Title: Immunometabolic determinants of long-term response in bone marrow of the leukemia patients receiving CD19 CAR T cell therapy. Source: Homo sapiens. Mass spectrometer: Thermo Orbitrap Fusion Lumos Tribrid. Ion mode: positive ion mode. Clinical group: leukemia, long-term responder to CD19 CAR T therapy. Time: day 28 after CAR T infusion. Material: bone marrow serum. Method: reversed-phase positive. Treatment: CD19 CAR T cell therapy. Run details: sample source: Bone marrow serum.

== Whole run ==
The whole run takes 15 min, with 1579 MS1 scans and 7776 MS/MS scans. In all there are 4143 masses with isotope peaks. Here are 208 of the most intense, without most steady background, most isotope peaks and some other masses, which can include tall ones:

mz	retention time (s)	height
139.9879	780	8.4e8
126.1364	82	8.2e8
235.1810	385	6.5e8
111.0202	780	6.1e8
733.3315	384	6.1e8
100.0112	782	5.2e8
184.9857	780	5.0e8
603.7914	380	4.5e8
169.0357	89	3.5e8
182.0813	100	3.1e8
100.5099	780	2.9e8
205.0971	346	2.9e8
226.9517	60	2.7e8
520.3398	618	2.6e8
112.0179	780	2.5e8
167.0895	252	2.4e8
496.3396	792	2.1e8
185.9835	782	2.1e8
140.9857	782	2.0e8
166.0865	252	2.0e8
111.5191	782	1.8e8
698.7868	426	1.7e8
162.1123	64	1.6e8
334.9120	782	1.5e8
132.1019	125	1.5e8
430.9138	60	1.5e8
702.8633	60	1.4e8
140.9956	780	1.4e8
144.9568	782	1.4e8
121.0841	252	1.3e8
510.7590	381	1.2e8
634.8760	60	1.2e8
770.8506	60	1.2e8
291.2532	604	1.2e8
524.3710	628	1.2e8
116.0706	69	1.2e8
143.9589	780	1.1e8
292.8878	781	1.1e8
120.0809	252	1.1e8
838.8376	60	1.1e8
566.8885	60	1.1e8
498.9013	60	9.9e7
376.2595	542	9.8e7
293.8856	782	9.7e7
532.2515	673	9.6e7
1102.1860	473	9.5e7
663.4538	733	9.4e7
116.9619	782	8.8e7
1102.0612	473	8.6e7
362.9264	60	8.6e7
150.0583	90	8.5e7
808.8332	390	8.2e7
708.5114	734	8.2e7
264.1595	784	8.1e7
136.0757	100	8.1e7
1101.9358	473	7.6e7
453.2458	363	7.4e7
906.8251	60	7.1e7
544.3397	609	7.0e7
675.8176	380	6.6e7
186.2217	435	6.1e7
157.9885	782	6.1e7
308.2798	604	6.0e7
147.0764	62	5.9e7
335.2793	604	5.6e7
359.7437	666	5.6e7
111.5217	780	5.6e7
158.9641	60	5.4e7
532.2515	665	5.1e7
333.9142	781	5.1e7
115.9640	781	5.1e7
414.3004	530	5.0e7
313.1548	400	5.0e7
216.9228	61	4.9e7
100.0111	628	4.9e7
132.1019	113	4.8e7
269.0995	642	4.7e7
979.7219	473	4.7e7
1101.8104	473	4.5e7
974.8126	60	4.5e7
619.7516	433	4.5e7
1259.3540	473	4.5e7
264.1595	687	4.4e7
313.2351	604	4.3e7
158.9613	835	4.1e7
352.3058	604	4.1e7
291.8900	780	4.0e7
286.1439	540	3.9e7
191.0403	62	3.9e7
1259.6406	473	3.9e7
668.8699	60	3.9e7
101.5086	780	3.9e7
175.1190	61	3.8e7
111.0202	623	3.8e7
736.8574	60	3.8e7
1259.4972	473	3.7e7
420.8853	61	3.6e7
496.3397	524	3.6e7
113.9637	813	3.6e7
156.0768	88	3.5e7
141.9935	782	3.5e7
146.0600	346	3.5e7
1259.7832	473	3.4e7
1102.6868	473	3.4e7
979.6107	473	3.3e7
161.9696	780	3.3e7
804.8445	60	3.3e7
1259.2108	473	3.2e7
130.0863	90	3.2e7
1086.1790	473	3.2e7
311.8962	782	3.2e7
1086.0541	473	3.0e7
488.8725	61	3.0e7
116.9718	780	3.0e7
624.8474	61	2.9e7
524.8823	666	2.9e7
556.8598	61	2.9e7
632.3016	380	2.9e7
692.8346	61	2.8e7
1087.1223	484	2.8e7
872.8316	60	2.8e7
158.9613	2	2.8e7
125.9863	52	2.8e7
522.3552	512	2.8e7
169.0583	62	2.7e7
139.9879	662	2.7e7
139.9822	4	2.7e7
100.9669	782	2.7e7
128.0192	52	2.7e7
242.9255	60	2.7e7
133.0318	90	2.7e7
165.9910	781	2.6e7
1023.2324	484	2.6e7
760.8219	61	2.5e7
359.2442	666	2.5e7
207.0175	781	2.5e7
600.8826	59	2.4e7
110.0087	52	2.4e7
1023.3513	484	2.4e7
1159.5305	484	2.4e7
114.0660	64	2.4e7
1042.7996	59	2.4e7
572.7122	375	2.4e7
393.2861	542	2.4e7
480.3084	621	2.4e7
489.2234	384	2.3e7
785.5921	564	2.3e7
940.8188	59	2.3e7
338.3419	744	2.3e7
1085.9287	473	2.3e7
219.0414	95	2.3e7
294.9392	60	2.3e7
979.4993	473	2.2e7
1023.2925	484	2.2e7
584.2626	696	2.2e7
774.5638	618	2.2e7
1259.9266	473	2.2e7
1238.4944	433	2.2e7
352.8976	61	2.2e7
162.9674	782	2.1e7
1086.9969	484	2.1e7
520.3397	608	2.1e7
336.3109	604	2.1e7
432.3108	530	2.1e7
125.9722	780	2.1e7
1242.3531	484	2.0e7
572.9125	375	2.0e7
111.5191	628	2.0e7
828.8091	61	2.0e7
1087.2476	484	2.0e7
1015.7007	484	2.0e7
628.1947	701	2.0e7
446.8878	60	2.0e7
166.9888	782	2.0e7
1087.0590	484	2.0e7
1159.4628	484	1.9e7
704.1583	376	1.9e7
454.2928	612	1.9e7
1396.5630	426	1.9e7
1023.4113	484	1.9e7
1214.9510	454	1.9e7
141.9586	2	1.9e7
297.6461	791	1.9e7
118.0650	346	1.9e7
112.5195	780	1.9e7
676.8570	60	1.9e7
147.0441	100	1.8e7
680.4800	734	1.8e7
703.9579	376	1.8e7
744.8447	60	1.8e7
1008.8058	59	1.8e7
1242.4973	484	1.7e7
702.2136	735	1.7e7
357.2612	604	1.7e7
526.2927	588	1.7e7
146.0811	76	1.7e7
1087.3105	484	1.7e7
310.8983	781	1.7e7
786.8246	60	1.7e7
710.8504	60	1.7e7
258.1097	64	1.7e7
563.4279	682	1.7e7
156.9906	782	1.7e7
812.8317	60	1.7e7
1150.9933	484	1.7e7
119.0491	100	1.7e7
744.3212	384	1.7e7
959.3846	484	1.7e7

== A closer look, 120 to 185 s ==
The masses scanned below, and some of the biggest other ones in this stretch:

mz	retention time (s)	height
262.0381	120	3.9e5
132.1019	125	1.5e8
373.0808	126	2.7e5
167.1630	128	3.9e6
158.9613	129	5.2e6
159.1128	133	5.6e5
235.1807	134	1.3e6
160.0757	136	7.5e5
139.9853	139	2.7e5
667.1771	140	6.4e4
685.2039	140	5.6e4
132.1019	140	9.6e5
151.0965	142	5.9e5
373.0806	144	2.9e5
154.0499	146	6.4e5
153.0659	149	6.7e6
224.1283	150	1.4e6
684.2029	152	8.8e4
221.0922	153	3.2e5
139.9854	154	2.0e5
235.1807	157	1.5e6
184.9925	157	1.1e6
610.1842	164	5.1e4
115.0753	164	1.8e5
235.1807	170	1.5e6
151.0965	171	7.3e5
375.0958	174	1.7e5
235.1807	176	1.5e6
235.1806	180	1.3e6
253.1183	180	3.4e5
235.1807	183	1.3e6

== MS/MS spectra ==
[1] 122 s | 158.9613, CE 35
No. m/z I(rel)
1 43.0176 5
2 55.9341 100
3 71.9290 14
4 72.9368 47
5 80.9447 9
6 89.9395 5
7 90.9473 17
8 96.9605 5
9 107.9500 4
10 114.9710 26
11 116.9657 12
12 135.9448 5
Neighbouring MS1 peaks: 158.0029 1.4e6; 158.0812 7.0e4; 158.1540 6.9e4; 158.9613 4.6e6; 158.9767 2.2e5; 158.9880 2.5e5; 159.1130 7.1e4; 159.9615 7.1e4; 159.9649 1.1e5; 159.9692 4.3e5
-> Likely salt cluster ion.

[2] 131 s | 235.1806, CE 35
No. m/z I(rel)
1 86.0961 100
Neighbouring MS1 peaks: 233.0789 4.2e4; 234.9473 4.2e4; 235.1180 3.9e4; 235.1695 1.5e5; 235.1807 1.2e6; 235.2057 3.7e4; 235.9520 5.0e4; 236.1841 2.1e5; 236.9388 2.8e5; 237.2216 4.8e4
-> Ion C14H23N2O+, likely [M+H]+ of C14H22N2O; structure open.
Annotated peaks:
  86.0961 C5H12N+

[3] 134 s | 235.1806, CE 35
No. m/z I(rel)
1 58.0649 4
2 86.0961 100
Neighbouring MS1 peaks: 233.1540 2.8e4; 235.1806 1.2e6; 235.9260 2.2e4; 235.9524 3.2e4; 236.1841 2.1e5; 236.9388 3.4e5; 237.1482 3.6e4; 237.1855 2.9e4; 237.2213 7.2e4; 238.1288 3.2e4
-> Ion C14H23N2O+, likely [M+H]+ of C14H22N2O; structure open.
Annotated peaks:
  58.0649 C3H8N+
  86.0961 C5H12N+

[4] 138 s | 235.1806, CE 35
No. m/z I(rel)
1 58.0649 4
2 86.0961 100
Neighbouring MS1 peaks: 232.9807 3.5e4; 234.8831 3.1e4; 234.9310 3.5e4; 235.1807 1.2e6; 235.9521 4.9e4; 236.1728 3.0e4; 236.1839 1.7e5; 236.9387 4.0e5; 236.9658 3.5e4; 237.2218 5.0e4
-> Ion C14H23N2O+, likely [M+H]+ of C14H22N2O; structure open.
Annotated peaks:
  58.0649 C3H8N+
  86.0961 C5H12N+

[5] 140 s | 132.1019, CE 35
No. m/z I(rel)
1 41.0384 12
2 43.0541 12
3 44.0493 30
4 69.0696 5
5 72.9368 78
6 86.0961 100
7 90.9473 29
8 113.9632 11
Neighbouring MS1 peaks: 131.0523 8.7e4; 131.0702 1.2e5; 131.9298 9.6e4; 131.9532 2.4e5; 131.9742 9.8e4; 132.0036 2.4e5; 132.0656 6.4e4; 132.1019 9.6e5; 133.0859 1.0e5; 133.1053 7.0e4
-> Ion C6H14NO2+, likely [M+H]+ of C6H13NO2; structure open. Class: Carboxylic acids and derivatives.
Ranked candidates for C6H13NO2 [M+H]+:
  Leucine, CC(C)CC(N)C(=O)O (24%)
  Isoleucine, CCC(C)C(N)C(=O)O (11%)
  Norleucine, CCCCC(N)C(=O)O (3%)
  none of these (62%)
Annotated peaks:
  41.0384 C3H5+ (C3H9NO2 lost)
  43.0541 C3H7+ (C3H7NO2 lost)
  44.0493 C2H6N+ (C4H8O2 lost)
  69.0696 C5H9+ (CH5NO2 lost)
  86.0961 C5H12N+ (CH2O2 lost)

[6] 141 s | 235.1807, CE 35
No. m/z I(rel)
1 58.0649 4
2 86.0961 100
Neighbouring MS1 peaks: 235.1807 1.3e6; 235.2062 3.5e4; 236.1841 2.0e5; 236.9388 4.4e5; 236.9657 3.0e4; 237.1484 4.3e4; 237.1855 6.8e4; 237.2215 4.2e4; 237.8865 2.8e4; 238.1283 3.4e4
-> Ion C14H23N2O+, likely [M+H]+ of C14H22N2O; structure open.
Annotated peaks:
  58.0649 C3H8N+
  86.0961 C5H12N+

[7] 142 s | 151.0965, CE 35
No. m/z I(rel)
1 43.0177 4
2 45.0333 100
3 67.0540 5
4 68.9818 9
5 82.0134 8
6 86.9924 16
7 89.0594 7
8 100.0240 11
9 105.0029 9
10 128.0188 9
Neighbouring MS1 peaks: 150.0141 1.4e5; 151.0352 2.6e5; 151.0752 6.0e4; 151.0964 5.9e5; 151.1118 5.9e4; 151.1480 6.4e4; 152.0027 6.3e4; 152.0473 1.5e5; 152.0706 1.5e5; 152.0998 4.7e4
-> Ion C6H15O4+, likely [M+H]+ of C6H14O4; structure open.
Ranked candidates for C6H14O4 [M+H]+:
  Triethylene glycol, OCCOCCOCCO (62%)
  none of these (38%)
Annotated peaks:
  43.0177 C2H3O+
  45.0333 C2H5O+
  67.0540 C5H7+
  89.0594 C4H9O2+ (C2H6O2 lost)

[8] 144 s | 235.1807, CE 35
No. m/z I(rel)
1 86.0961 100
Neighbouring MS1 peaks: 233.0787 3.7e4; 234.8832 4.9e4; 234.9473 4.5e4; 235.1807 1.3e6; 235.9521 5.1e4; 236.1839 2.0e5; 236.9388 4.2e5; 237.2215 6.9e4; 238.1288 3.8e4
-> Ion C14H23N2O+, likely [M+H]+ of C14H22N2O; structure open.
Annotated peaks:
  86.0961 C5H12N+

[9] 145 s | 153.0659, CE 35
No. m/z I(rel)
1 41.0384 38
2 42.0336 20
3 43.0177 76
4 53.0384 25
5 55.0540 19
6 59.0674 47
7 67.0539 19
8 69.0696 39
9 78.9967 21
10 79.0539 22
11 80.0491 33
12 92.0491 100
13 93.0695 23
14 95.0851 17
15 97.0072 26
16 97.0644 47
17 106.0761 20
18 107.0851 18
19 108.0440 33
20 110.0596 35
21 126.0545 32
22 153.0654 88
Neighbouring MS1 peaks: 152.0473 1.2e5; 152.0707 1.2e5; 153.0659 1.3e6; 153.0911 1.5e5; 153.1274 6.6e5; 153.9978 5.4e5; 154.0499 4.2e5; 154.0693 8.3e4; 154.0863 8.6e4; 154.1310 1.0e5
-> Ion C7H9N2O2+, likely [M+H]+ of C7H8N2O2; structure open.
Ranked candidates for C7H8N2O2 [M+H]+:
  N1-Methyl-2-pyridone-5-carboxamide, Cn1cc(C(N)=O)ccc1=O (31%)
  N1-Methyl-4-pyridone-3-carboxamide, Cn1ccc(=O)c(C(N)=O)c1 (25%)
  none of these (44%)
Annotated peaks:
  41.0384 C3H5+
  42.0336 C2H4N+
  43.0177 C2H3O+
  53.0384 C4H5+
  55.0540 C4H7+ (C3H2N2O2 lost)
  67.0539 C5H7+ (C2H2N2O2 lost)
  69.0696 C5H9+ (C2N2O2 lost)
  79.0539 C6H7+ (CH2N2O2 lost)
  80.0491 C5H6N+ (C2H3NO2 lost)
  92.0491 C6H6N+ (CH3NO2 lost)
  97.0644 C6H9O+ (CN2O lost)
  108.0440 C6H6NO+ (CH3NO lost)
  110.0596 C6H8NO+ (HNCO lost)
  126.0545 C6H8NO2+ (HCN lost)
  153.0654 C7H9N2O2+ (precursor)

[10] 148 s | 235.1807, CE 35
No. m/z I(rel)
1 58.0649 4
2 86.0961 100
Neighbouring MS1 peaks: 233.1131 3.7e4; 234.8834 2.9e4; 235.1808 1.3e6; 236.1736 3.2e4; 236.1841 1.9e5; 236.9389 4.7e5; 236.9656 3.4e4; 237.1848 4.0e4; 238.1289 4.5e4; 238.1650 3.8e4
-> Ion C14H23N2O+, likely [M+H]+ of C14H22N2O; structure open.
Annotated peaks:
  58.0649 C3H8N+
  86.0961 C5H12N+

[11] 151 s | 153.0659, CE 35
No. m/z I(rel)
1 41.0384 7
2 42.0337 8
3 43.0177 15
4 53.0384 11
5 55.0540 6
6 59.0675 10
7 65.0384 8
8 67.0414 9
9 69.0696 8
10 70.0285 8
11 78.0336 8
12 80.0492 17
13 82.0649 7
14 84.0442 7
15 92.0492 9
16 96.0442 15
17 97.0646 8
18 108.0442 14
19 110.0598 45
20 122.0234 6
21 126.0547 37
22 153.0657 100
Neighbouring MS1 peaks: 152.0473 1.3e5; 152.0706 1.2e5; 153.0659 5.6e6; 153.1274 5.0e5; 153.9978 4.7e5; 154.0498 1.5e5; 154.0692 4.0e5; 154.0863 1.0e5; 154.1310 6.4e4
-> N1-Methyl-2-pyridone-5-carboxamide, Cn1cc(C(N)=O)ccc1=O or a close isomer (C7H8N2O2, [M+H]+).
Ranked candidates for C7H8N2O2 [M+H]+:
  N1-Methyl-2-pyridone-5-carboxamide, Cn1cc(C(N)=O)ccc1=O (45%)
  none of these (55%)
Annotated peaks:
  41.0384 C3H5+
  42.0337 C2H4N+
  43.0177 C2H3O+
  53.0384 C4H5+
  55.0540 C4H7+ (C3H2N2O2 lost)
  65.0384 C5H5+ (C2H4N2O2 lost)
  69.0696 C5H9+ (C2N2O2 lost)
  70.0285 C3H4NO+ (C4H5NO lost)
  78.0336 C5H4N+ (C2H5NO2 lost)
  80.0492 C5H6N+ (C2H3NO2 lost)
  82.0649 C5H8N+ (C2HNO2 lost)
  84.0442 C4H6NO+ (C3H3NO lost)
  92.0492 C6H6N+ (CH3NO2 lost)
  96.0442 C5H6NO+ (C2H3NO lost)
  97.0646 C6H9O+ (CN2O lost)
  108.0442 C6H6NO+ (CH3NO lost)
  110.0598 C6H8NO+ (HNCO lost)
  122.0234 C6H4NO2+ (CH5N lost)
  126.0547 C6H8NO2+ (HCN lost)
  153.0657 C7H9N2O2+ (precursor)

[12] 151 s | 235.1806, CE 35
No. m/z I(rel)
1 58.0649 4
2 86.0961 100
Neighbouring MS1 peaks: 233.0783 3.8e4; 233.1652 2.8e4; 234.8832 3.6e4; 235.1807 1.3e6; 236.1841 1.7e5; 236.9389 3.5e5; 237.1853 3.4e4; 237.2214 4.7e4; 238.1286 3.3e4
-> Ion C14H23N2O+, likely [M+H]+ of C14H22N2O; structure open.
Annotated peaks:
  58.0649 C3H8N+
  86.0961 C5H12N+

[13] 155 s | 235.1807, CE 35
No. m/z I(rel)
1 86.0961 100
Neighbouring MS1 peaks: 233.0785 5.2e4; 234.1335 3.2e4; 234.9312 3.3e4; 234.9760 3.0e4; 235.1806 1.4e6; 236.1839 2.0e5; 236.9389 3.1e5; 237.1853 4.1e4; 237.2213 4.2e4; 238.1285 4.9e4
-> Ion C14H23N2O+, likely [M+H]+ of C14H22N2O; structure open.
Annotated peaks:
  86.0961 C5H12N+

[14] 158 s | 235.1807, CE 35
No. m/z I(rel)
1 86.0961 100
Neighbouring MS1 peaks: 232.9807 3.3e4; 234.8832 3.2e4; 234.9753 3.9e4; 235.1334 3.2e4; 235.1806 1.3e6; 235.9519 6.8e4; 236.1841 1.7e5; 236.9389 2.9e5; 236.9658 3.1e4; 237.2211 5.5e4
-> Ion C14H23N2O+, likely [M+H]+ of C14H22N2O; structure open.
Annotated peaks:
  86.0961 C5H12N+

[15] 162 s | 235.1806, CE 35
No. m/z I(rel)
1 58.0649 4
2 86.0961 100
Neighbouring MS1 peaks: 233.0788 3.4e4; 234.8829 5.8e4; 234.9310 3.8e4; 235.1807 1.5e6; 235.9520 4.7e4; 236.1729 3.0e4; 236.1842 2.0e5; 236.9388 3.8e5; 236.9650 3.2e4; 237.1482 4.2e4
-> Ion C14H23N2O+, likely [M+H]+ of C14H22N2O; structure open.
Annotated peaks:
  58.0649 C3H8N+
  86.0961 C5H12N+

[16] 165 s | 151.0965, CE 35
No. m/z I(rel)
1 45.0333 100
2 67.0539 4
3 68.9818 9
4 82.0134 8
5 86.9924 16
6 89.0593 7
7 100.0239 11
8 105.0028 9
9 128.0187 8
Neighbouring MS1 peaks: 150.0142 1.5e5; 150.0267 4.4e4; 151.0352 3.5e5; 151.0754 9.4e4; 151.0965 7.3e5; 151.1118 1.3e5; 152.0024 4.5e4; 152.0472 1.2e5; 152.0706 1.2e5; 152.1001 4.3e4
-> Ion C6H15O4+, likely [M+H]+ of C6H14O4; structure open.
Ranked candidates for C6H14O4 [M+H]+:
  Triethylene glycol, OCCOCCOCCO (62%)
  none of these (38%)
Annotated peaks:
  45.0333 C2H5O+
  67.0539 C5H7+
  89.0593 C4H9O2+ (C2H6O2 lost)

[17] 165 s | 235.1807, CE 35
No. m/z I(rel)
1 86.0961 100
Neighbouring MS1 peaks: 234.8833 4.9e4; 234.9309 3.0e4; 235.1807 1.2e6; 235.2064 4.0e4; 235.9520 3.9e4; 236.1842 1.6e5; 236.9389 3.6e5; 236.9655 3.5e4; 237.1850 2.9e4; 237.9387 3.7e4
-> Ion C14H23N2O+, likely [M+H]+ of C14H22N2O; structure open.
Annotated peaks:
  86.0961 C5H12N+

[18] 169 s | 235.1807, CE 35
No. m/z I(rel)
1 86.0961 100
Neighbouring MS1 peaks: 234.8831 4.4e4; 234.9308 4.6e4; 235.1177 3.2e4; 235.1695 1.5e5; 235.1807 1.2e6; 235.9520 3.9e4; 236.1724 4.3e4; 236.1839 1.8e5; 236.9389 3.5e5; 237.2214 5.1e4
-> Ion C14H23N2O+, likely [M+H]+ of C14H22N2O; structure open.
Annotated peaks:
  86.0961 C5H12N+

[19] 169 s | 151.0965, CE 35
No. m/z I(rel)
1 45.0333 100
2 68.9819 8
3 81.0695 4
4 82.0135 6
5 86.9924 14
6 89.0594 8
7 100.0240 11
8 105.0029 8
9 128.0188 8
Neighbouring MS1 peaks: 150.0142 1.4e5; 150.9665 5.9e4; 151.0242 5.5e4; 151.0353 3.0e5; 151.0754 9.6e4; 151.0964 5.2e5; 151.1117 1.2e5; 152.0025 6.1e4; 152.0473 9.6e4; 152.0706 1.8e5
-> Ion C6H15O4+, likely [M+H]+ of C6H14O4; structure open.
Ranked candidates for C6H14O4 [M+H]+:
  Triethylene glycol, OCCOCCOCCO (62%)
  none of these (38%)
Annotated peaks:
  45.0333 C2H5O+
  89.0594 C4H9O2+ (C2H6O2 lost)

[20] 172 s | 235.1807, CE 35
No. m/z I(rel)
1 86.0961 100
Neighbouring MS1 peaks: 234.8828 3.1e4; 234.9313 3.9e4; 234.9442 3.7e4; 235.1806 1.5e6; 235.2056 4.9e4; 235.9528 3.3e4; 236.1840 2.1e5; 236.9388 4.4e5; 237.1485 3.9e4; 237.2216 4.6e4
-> Ion C14H23N2O+, likely [M+H]+ of C14H22N2O; structure open.
Annotated peaks:
  86.0961 C5H12N+

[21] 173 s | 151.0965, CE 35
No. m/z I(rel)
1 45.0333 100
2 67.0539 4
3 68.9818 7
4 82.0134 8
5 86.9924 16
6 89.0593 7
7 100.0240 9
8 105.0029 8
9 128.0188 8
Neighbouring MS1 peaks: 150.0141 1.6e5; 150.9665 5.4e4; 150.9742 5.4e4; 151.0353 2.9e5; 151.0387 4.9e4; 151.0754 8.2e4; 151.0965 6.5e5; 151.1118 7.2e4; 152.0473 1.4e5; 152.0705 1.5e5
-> Ion C6H15O4+, likely [M+H]+ of C6H14O4; structure open. Class: Organooxygen compounds.
Ranked candidates for C6H14O4 [M+H]+:
  Triethylene glycol, OCCOCCOCCO (62%)
  none of these (38%)
Annotated peaks:
  45.0333 C2H5O+
  67.0539 C5H7+
  89.0593 C4H9O2+ (C2H6O2 lost)

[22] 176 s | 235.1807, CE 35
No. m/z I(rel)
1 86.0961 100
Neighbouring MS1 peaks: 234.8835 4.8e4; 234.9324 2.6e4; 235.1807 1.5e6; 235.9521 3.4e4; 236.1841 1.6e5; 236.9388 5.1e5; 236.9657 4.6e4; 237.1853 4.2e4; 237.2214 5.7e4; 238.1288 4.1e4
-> Ion C14H23N2O+, likely [M+H]+ of C14H22N2O; structure open.
Annotated peaks:
  86.0961 C5H12N+

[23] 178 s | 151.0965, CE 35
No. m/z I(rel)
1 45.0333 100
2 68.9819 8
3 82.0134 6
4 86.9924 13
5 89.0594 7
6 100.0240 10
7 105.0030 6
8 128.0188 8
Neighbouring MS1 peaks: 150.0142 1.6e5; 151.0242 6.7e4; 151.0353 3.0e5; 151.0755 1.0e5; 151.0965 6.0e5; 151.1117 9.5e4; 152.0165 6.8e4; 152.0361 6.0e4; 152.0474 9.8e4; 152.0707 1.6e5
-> Ion C6H15O4+, likely [M+H]+ of C6H14O4; structure open.
Ranked candidates for C6H14O4 [M+H]+:
  Triethylene glycol, OCCOCCOCCO (62%)
  none of these (38%)
Annotated peaks:
  45.0333 C2H5O+
  89.0594 C4H9O2+ (C2H6O2 lost)

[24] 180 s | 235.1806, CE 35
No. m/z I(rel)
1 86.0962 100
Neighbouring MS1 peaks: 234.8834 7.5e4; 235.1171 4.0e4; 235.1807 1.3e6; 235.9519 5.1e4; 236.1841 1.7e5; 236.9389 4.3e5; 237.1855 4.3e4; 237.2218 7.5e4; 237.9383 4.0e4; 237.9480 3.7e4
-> Ion C14H23N2O+, likely [M+H]+ of C14H22N2O; structure open.
Annotated peaks:
  86.0962 C5H12N+

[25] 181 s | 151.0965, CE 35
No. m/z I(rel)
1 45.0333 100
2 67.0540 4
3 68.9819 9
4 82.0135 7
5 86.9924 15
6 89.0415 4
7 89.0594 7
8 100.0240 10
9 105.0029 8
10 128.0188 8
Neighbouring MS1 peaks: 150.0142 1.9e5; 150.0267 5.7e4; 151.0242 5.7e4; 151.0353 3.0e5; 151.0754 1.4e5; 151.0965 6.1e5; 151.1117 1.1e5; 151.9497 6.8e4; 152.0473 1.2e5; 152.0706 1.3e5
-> Ion C6H15O4+, likely [M+H]+ of C6H14O4; structure open. Class: Organooxygen compounds.
Ranked candidates for C6H14O4 [M+H]+:
  Triethylene glycol, OCCOCCOCCO (62%)
  none of these (38%)
Annotated peaks:
  45.0333 C2H5O+
  67.0540 C5H7+
  89.0594 C4H9O2+ (C2H6O2 lost)

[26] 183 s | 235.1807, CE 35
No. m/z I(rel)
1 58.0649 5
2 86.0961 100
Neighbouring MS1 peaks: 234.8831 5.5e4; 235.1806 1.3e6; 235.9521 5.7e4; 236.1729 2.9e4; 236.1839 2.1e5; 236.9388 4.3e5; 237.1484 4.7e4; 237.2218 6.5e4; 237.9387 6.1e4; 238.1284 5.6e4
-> Ion C14H23N2O+, likely [M+H]+ of C14H22N2O; structure open.
Annotated peaks:
  58.0649 C3H8N+
  86.0961 C5H12N+

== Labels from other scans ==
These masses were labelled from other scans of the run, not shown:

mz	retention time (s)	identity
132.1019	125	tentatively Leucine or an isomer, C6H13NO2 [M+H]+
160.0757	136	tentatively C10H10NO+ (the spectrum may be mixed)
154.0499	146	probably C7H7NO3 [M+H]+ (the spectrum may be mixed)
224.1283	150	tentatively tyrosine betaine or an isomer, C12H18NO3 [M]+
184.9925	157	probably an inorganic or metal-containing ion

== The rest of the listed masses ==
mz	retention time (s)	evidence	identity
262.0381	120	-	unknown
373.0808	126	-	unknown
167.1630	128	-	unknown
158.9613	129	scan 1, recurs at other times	probably a salt cluster ion (perhaps background, or a peak's tail)
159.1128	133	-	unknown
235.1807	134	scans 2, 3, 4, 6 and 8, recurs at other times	probably C14H22N2O [M+H]+ (perhaps background, or a peak's tail)
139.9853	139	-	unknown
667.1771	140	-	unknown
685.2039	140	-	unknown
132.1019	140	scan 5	probably C6H13NO2 [M+H]+
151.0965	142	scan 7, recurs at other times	probably C6H14O4 [M+H]+ (perhaps background, or a peak's tail)
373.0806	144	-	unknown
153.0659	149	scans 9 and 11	N1-Methyl-2-pyridone-5-carboxamide or an isomer, C7H8N2O2 [M+H]+
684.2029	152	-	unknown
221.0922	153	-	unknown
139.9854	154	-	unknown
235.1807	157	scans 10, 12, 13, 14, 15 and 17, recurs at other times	probably C14H22N2O [M+H]+ (perhaps background, or a peak's tail)
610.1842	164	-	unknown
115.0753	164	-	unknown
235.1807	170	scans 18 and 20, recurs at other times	probably C14H22N2O [M+H]+ (perhaps background, or a peak's tail)
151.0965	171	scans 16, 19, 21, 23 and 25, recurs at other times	probably C6H14O4 [M+H]+ (perhaps background, or a peak's tail)
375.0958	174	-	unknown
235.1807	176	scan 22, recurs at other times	probably C14H22N2O [M+H]+ (perhaps background, or a peak's tail)
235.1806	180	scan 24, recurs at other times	probably C14H22N2O [M+H]+ (perhaps background, or a peak's tail)
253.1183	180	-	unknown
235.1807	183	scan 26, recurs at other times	probably C14H22N2O [M+H]+ (perhaps background, or a peak's tail)